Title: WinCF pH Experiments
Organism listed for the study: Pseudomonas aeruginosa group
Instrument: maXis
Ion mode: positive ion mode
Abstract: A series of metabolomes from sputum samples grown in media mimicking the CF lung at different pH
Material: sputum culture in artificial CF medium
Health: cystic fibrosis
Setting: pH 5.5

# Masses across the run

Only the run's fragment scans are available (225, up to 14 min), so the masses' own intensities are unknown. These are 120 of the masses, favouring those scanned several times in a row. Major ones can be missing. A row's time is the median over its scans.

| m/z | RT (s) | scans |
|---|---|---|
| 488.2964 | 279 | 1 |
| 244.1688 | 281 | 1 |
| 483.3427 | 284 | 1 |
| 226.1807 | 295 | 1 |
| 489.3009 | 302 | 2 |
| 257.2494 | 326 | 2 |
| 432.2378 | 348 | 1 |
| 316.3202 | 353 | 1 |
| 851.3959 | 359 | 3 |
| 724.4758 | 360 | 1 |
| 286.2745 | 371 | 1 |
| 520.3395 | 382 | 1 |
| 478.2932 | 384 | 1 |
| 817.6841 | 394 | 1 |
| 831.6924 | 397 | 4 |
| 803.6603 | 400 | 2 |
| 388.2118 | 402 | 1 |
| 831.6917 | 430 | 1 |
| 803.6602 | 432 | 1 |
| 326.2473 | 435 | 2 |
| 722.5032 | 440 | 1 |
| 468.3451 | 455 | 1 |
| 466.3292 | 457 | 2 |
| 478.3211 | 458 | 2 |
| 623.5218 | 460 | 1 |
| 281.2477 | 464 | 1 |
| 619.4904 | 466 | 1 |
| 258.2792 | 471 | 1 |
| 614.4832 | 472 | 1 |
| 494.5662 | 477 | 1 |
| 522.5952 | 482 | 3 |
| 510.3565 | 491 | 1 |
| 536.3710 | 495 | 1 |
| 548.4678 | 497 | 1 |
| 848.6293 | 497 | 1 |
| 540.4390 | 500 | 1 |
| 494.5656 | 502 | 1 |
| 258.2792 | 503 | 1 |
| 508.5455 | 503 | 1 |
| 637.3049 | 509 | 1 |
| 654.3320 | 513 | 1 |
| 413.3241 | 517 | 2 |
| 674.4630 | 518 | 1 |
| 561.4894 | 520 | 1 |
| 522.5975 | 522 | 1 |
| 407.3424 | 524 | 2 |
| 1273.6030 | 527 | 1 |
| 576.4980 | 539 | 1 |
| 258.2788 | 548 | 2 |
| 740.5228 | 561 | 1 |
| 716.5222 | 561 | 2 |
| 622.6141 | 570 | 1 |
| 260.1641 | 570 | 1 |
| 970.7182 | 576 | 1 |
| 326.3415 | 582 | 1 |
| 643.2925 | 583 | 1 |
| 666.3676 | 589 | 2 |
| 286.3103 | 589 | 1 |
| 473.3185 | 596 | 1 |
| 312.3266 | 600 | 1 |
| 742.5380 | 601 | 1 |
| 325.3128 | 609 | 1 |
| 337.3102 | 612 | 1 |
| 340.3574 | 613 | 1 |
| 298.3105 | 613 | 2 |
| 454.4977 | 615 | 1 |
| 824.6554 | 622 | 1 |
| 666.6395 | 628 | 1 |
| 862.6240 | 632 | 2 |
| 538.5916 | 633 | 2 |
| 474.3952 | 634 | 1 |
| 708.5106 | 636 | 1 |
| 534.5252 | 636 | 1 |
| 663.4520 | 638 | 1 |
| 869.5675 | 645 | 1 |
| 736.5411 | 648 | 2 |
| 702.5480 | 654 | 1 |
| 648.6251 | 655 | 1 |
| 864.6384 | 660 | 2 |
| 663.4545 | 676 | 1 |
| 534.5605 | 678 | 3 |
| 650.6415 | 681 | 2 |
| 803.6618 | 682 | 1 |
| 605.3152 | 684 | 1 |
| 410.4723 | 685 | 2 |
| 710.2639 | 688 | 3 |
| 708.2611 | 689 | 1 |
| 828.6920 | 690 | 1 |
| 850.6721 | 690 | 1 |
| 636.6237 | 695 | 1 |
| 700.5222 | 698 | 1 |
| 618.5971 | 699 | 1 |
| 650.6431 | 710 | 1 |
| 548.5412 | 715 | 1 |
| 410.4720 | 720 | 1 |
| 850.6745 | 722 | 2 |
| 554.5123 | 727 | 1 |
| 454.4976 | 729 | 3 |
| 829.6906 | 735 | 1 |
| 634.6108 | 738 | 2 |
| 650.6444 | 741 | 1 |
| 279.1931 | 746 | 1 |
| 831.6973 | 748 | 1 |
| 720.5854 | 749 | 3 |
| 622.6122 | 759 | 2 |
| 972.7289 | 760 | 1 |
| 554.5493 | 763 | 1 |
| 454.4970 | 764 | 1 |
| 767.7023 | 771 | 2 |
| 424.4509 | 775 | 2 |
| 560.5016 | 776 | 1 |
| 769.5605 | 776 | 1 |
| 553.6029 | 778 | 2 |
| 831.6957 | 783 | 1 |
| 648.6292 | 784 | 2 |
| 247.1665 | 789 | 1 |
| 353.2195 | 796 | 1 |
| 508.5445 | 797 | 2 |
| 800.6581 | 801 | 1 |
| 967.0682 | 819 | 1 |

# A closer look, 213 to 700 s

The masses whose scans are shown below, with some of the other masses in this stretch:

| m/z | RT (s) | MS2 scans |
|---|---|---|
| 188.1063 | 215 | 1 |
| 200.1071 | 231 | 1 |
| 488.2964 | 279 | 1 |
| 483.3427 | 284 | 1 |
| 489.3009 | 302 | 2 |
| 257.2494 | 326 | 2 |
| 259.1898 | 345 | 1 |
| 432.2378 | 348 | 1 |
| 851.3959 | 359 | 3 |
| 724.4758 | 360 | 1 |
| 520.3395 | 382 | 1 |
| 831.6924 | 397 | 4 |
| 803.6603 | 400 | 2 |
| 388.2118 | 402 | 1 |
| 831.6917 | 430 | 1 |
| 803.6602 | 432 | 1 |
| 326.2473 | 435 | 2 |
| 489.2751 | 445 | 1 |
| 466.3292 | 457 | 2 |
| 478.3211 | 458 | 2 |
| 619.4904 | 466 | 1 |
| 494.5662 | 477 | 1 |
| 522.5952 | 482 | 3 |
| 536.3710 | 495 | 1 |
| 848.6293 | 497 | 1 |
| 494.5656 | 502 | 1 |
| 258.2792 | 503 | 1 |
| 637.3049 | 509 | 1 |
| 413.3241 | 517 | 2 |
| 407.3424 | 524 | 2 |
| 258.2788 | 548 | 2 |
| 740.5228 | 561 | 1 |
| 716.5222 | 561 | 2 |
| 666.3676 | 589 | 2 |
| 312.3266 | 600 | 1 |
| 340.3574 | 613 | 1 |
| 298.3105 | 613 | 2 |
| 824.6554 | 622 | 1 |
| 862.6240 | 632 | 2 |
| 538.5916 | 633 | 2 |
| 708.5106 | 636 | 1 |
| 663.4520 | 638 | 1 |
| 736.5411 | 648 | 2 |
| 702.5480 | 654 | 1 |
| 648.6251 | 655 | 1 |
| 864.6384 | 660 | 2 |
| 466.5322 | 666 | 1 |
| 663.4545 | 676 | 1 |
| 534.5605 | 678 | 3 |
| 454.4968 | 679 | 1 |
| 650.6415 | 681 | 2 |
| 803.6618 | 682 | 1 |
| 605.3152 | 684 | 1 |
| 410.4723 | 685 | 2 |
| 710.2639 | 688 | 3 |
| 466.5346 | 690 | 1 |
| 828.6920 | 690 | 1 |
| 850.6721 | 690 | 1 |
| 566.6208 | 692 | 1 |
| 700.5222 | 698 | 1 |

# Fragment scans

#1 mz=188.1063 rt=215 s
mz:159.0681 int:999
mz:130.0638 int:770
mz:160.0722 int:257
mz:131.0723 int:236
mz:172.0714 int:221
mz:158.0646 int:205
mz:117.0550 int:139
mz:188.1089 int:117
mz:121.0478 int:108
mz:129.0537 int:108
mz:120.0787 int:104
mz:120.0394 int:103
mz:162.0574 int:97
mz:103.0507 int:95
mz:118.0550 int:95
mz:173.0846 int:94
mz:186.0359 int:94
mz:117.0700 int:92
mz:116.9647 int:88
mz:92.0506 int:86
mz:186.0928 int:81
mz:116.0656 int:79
Ion C12H14NO+, likely [M+H]+ of C12H13NO; structure open.

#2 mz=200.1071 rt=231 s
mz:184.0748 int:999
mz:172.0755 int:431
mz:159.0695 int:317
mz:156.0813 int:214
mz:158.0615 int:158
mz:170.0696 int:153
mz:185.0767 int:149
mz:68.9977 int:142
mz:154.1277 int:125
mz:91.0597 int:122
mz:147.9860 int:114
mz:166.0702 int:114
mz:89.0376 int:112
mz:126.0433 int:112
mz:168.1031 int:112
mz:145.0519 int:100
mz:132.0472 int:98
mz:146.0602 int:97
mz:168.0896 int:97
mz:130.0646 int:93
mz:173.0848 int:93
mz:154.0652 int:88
Neutral losses: C2H4 to 172.0755. By mass alone: 156.0813 C11H10N+, 130.0646 C9H8N+.

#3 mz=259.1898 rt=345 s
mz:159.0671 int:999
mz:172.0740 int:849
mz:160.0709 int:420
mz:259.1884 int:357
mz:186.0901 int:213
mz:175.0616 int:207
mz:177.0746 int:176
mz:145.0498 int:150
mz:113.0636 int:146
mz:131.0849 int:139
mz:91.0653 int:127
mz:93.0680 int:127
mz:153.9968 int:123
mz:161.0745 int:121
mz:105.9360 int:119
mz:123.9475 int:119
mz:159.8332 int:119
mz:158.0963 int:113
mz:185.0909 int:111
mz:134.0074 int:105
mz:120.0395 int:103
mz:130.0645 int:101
By mass alone: 158.0963 C11H12N+, 130.0645 C9H8N+.

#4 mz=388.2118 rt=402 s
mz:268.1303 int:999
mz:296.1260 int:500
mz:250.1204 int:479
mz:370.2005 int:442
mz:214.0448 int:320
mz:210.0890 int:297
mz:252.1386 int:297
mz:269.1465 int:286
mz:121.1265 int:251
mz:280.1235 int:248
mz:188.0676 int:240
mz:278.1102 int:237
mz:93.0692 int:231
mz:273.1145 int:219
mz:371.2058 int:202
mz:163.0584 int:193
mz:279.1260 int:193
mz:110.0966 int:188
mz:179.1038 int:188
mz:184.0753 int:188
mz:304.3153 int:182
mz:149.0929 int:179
Ion C22H30NO5+, likely [M+H]+ of C22H29NO5; structure open. Some main peaks are unassigned, so the spectrum may be mixed.

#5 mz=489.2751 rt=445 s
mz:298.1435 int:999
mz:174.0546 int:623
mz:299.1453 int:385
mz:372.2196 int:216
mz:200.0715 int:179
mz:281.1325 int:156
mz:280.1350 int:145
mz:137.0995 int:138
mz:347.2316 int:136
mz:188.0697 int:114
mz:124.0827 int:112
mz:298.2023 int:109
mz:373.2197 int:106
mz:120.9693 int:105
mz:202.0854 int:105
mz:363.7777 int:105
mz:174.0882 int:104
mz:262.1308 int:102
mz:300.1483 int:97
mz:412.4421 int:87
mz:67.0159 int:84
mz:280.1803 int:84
No annotation.

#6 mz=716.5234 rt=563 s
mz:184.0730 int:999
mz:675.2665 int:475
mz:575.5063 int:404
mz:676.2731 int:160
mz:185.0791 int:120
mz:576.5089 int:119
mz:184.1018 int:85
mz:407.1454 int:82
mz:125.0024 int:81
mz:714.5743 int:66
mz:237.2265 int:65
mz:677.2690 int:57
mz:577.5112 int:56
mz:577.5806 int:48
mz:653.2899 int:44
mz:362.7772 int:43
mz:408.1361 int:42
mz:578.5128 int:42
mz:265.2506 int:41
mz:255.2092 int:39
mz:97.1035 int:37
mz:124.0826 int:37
The ion is C39H75NO8P+. Likely class: Glycerophospholipids.
Fragment ions: 265.2506 C18H33O+; 575.5063 C37H67O4+; 578.5128 C36H68NO4+

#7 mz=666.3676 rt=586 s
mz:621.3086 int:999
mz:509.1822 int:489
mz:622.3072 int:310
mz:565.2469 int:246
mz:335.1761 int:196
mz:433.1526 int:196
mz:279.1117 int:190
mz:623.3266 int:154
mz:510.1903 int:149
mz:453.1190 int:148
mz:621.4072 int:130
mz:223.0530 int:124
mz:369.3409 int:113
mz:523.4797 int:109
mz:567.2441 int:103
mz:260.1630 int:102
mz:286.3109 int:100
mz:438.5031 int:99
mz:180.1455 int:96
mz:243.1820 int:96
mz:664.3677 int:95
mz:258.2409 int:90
Level 4: C37H44FN9O2 | [M+H]+.
Fragment ions: 180.1455 C5H18N5O2+; 243.1820 C11H23N4O2+; 335.1761 C21H23N2O2+; 453.1190 C23H14FN8O2+; 509.1822 C27H22FN8O2+; 510.1903 C27H23FN8O2+•; 565.2469 C31H30FN8O2+; 621.3086 C35H38FN8O2+ loss of C2H7N; 622.3072 C34H37FN9O2+ loss of C3H8; 623.3266 C35H40FN8O2+ loss of C2H5N

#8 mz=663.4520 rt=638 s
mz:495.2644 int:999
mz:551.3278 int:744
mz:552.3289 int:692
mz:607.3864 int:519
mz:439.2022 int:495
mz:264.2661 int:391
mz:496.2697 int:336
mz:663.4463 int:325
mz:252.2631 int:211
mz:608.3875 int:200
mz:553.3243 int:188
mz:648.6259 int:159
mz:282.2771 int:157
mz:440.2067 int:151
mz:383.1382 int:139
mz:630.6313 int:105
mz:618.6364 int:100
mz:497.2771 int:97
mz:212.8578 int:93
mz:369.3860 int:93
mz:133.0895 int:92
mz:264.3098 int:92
Tentatively Tris(2,4-di-tert-butylphenyl)phosphate, CC(C)(C)c1ccc(OP(=O)(Oc2ccc(C(C)(C)C)cc2C(C)(C)C)Oc2ccc(C(C)(C)C)cc2C(C)(C)C)c(C(C)(C)C)c1 (C42H63O4P, [M+H]+). A better scan would help confirm this.
Structure candidates for C42H63O4P [M+H]+, most likely first: Tris(2,4-di-tert-butylphenyl)phosphate, CC(C)(C)c1ccc(OP(=O)(Oc2ccc(C(C)(C)C)cc2C(C)(C)C)Oc2ccc(C(C)(C)C)cc2C(C)(C)C)c(C(C)(C)C)c1, p=0.57; tris(2,6-ditert-butylphenyl) phosphate, CC(C)(C)c1cccc(C(C)(C)C)c1OP(=O)(Oc1c(C(C)(C)C)cccc1C(C)(C)C)Oc1c(C(C)(C)C)cccc1C(C)(C)C, p=0.04; CC(C)(C)c1cc(OP(=O)(Oc2ccc(C(C)(C)C)cc2C(C)(C)C)Oc2ccc(C(C)(C)C)cc2C(C)(C)C)cc(C(C)(C)C)c1, p=0.04; tris(2,5-ditert-butylphenyl) phosphate, CC(C)(C)c1ccc(C(C)(C)C)c(OP(=O)(Oc2cc(C(C)(C)C)ccc2C(C)(C)C)Oc2cc(C(C)(C)C)ccc2C(C)(C)C)c1, p=0.04; none of these, p=0.31
Fragment ions: 383.1382 C22H24O4P+; 439.2022 C26H32O4P+; 495.2644 C30H40O4P+; 551.3278 C34H48O4P+; 607.3864 C38H56O4P+ loss of C4H8; 663.4463 precursor

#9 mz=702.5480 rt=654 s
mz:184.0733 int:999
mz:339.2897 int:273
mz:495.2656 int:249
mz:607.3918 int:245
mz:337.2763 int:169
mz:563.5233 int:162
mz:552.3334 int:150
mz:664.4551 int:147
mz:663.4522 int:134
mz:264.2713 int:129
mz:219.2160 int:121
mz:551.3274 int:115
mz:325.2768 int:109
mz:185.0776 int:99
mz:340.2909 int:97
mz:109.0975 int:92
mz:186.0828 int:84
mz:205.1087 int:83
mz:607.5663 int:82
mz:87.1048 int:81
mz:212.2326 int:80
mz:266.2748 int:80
Tentative composition C39H77NO7P+.
Fragment ions: 325.2768 C23H35N+•; 337.2763 C24H35N+•; 339.2897 C21H39O3+; 607.5663 C39H75O4+ loss of H2NO3P

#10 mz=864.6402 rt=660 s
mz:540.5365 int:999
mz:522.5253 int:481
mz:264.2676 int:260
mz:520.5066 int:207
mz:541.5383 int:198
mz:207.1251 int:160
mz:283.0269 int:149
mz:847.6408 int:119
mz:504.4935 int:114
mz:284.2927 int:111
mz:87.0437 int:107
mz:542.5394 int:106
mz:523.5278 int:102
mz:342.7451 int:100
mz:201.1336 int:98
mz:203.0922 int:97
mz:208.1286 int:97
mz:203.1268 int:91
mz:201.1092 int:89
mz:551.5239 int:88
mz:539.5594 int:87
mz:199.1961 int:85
Ion C46H90NO13+, likely [M+H]+ of C46H89NO13; structure open.
Fragment ions: 87.0437 C4H7O2+; 203.0922 C9H15O5+; 203.1268 C10H19O4+; 207.1251 C12H17NO2+•; 264.2676 C18H34N+; 284.2927 C18H38NO+; 520.5066 C34H66NO2+; 522.5253 C34H68NO2+; 540.5365 C34H70NO3+

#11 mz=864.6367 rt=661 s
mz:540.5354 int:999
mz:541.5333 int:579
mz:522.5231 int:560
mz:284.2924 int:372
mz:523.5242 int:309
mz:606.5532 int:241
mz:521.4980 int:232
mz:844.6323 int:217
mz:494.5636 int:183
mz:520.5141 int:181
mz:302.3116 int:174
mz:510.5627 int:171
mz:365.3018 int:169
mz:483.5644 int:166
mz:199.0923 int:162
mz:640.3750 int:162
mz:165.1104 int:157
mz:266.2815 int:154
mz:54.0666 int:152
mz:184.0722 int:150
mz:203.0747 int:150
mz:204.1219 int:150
Tentative composition C46H90NO13+.

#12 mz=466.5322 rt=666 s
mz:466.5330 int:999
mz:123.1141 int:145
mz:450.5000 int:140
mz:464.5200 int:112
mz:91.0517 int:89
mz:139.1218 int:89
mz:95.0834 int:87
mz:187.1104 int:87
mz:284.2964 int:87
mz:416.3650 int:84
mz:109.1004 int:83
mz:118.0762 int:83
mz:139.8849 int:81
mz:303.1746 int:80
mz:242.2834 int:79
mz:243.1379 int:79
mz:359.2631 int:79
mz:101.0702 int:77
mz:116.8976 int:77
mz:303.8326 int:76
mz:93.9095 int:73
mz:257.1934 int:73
Tentative composition C32H68N+. A better scan would help confirm this.

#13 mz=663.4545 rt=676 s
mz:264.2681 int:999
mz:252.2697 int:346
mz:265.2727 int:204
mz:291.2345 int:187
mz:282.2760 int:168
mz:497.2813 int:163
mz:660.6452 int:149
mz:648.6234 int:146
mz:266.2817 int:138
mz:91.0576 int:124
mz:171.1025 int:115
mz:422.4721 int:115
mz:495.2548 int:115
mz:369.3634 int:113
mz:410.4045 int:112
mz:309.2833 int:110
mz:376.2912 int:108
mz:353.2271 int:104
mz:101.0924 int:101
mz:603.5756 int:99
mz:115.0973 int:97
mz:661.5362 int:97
Tentative composition C42H64O4P+. A better scan would help confirm this. Some main peaks are unassigned, so the spectrum may be mixed.

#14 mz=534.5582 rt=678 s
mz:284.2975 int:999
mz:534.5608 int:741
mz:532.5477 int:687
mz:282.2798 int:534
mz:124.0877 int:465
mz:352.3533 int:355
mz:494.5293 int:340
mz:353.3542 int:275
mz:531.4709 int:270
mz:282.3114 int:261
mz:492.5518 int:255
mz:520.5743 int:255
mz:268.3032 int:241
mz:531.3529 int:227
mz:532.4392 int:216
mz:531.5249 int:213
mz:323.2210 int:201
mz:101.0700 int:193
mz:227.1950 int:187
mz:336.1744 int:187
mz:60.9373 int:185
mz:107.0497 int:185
Tentative composition C36H72NO+. A better scan would help confirm this.

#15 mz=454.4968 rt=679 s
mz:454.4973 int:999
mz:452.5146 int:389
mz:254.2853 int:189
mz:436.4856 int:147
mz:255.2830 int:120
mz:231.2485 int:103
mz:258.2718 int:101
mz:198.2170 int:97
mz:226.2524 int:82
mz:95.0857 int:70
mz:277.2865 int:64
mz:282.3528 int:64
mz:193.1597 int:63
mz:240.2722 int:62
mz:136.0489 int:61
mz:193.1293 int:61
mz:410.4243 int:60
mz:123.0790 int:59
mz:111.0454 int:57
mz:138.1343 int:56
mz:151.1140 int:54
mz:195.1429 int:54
The ion is C30H64NO+. A better scan would help confirm this.

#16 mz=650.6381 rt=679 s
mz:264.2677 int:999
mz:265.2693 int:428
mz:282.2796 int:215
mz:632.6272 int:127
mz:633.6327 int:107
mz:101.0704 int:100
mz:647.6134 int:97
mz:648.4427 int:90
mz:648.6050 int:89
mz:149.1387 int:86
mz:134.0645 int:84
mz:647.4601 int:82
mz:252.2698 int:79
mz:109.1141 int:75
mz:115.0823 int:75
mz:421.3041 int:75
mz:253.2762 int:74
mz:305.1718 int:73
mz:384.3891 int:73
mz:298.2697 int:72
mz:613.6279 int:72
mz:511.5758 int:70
Neutral losses: H2O to 632.6272. By mass alone: 149.1387 C5H17N4O+, 101.0704 C4H9N2O+.

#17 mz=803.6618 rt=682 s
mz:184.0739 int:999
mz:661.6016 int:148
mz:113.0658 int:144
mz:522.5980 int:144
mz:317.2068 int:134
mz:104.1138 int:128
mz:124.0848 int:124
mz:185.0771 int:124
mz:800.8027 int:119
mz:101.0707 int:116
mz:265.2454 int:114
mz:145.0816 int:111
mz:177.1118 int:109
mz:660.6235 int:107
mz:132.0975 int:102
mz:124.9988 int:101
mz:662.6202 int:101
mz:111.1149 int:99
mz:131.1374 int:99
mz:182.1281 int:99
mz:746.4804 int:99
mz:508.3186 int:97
Tentative composition C45H92N2O7P+.
Fragment ions: 101.0707 C4H9N2O+; 522.5980 C36H76N+; 662.6202 C39H85NO4P+

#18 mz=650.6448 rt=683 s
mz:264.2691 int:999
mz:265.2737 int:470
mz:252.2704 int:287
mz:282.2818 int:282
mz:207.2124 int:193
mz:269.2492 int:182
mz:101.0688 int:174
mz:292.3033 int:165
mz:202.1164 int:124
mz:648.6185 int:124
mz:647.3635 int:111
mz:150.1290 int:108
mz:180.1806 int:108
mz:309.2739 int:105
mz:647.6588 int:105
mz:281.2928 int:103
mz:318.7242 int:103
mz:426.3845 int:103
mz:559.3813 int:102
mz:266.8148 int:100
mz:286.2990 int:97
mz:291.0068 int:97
The ion is C42H84NO3+. A better scan would help confirm this.

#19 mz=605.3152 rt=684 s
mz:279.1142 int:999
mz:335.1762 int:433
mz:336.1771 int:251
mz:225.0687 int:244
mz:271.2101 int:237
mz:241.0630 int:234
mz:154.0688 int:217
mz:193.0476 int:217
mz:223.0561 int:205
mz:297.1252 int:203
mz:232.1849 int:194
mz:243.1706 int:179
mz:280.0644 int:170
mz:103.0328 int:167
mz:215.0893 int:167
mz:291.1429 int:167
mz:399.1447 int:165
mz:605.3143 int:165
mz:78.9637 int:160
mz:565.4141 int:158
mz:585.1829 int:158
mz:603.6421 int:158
Tentatively Bis (2,4-di-tert-butylphenyl) pentaerythritol diphosphite, CC(C)(C)c1ccc(OP2OCC3(CO2)COP(Oc2ccc(C(C)(C)C)cc2C(C)(C)C)OC3)c(C(C)(C)C)c1 or a related isomer (C33H50O6P2, [M+H]+).

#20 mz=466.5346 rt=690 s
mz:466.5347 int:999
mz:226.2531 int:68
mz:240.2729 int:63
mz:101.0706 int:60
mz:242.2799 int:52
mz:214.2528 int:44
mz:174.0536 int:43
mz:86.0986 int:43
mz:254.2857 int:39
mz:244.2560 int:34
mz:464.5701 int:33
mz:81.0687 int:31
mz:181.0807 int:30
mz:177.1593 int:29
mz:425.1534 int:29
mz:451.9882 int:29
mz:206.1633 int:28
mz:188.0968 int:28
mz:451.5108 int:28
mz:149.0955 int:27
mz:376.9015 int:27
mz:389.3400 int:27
Tentative composition C32H68N+.

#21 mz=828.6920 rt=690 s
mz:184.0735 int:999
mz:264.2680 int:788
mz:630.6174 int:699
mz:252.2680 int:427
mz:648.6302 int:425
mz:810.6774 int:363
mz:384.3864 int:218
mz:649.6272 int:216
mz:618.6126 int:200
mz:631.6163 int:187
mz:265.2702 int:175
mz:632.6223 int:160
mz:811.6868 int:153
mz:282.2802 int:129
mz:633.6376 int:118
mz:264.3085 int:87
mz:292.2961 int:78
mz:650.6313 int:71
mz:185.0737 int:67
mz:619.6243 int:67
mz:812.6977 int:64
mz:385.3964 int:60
C48H93NO9, [M+H]+: HexCer 42:1;O3 or an isomer (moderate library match).
Fragment ions: 252.2680 C17H34N+; 264.2680 C18H34N+; 282.2802 C18H36NO+; 618.6126 C45H78+•; 630.6174 C42H80NO2+; 648.6302 C42H82NO3+

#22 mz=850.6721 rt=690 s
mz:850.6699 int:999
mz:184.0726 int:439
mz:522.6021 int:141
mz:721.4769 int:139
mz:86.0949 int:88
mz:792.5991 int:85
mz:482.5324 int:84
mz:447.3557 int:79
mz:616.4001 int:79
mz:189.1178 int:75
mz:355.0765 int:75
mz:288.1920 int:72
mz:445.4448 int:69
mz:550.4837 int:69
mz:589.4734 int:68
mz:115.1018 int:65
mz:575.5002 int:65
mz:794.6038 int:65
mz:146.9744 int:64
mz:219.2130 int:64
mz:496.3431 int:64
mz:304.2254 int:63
Appears at about the same time as scan 21, and the two masses fit one molecule, C48H93NO9, as [M+H]+ there and [M+Na]+ here. From this scan alone: Lipid: PC O-42:5 (C50H92NO7P, [M+H]+).
Fragment ions: 304.2254 C19H30NO2+; 550.4837 C34H64NO4+; 575.5002 C37H67O4+; 589.4734 C37H66O3P+; 792.5991 C47H85O7P+•; 794.6038 C46H85NO7P+ loss of C4H8; 850.6699 precursor

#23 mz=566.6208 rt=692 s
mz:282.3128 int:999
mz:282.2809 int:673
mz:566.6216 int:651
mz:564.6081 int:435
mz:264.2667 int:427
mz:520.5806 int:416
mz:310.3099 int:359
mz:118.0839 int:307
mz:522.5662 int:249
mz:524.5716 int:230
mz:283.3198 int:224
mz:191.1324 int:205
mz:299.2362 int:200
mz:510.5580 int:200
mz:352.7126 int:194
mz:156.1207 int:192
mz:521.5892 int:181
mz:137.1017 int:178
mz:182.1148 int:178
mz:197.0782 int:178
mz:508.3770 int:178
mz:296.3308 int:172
Tentative composition C38H80NO+. A better scan would help confirm this.

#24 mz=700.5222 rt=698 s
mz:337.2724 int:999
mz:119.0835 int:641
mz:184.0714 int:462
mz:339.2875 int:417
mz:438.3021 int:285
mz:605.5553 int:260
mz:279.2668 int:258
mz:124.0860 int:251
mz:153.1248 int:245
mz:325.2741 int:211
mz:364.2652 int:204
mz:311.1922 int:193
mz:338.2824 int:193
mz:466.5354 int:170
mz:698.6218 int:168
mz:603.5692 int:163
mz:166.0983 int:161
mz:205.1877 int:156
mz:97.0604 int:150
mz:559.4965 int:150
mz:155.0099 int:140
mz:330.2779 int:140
The ion is C39H75NO7P+. A better scan would help confirm this.

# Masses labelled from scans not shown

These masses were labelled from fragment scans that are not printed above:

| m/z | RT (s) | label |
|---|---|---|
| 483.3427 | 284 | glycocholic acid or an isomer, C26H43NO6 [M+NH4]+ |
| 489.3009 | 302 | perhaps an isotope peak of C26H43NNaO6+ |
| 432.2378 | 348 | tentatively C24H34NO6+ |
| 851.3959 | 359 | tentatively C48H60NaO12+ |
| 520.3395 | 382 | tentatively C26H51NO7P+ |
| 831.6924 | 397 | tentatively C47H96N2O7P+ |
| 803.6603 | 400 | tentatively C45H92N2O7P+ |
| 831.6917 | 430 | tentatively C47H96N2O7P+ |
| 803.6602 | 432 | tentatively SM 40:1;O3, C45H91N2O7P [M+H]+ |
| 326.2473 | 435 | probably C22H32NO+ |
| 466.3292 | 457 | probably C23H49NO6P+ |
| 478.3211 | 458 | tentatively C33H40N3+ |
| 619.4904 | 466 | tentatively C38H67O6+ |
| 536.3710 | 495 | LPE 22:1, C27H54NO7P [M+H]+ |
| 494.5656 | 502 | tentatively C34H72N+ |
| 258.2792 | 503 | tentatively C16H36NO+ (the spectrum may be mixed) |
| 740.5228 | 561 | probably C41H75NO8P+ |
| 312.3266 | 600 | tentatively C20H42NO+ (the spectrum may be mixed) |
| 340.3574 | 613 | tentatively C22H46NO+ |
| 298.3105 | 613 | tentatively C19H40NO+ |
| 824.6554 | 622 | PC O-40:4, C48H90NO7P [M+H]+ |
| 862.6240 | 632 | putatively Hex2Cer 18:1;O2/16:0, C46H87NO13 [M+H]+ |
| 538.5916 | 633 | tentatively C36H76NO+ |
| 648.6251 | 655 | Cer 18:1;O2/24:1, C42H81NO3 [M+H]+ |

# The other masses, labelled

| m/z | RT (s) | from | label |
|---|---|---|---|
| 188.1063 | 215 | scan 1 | probably C12H13NO [M+H]+ |
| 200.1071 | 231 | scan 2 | unlabelled |
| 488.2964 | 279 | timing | probably [M+Na]+ of the molecule that gives 483.3427 (glycocholic acid or an isomer) |
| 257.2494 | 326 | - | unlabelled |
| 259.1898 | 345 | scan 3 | unlabelled |
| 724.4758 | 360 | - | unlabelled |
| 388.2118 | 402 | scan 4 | probably C22H29NO5 [M+H]+ (the spectrum may be mixed) |
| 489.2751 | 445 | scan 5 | unlabelled |
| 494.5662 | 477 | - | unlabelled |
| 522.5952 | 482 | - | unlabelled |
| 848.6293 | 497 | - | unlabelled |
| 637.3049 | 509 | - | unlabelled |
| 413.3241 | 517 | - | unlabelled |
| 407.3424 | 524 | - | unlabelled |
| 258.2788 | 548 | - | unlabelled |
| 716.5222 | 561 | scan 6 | C39H75NO8P+ |
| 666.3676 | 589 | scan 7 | probably C37H44FN9O2 [M+H]+ |
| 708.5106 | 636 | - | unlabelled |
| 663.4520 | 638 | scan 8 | tentatively Tris(2,4-di-tert-butylphenyl)phosphate, C42H63O4P [M+H]+, usually a lab contaminant |
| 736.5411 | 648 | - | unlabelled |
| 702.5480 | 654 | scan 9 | tentatively C39H77NO7P+ |
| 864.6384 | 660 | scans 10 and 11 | probably C46H89NO13 [M+H]+ |
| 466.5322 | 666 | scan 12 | tentatively C32H68N+ |
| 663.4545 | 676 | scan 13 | tentatively C42H64O4P+ (the spectrum may be mixed) |
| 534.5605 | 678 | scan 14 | tentatively C36H72NO+ |
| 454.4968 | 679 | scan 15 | probably C30H64NO+ |
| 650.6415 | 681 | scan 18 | probably C42H84NO3+ |
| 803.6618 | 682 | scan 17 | tentatively C45H92N2O7P+ |
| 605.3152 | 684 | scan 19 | tentatively Bis (2,4-di-tert-butylphenyl) pentaerythritol diphosphite or an isomer, C33H50O6P2 [M+H]+, usually a lab contaminant |
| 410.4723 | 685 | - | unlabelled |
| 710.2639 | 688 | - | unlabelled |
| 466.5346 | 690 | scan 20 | tentatively C32H68N+ |
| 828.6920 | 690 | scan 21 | tentatively HexCer 42:1;O3 or an isomer, C48H93NO9 [M+H]+ |
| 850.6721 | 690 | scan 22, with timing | PC O-42:5, C50H92NO7P [M+H]+, though it may just be [M+Na]+ of the molecule that gives 828.6920 (tentatively HexCer 42:1;O3 or an isomer) |
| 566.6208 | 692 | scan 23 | tentatively C38H80NO+ |
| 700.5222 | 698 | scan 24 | probably C39H75NO7P+ |

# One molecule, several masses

- At 284 s, 2 masses probably come from one molecule, glycocholic acid or an isomer (C26H43NO6): 483.3427 [M+NH4]+ and 488.2964 [M+Na]+.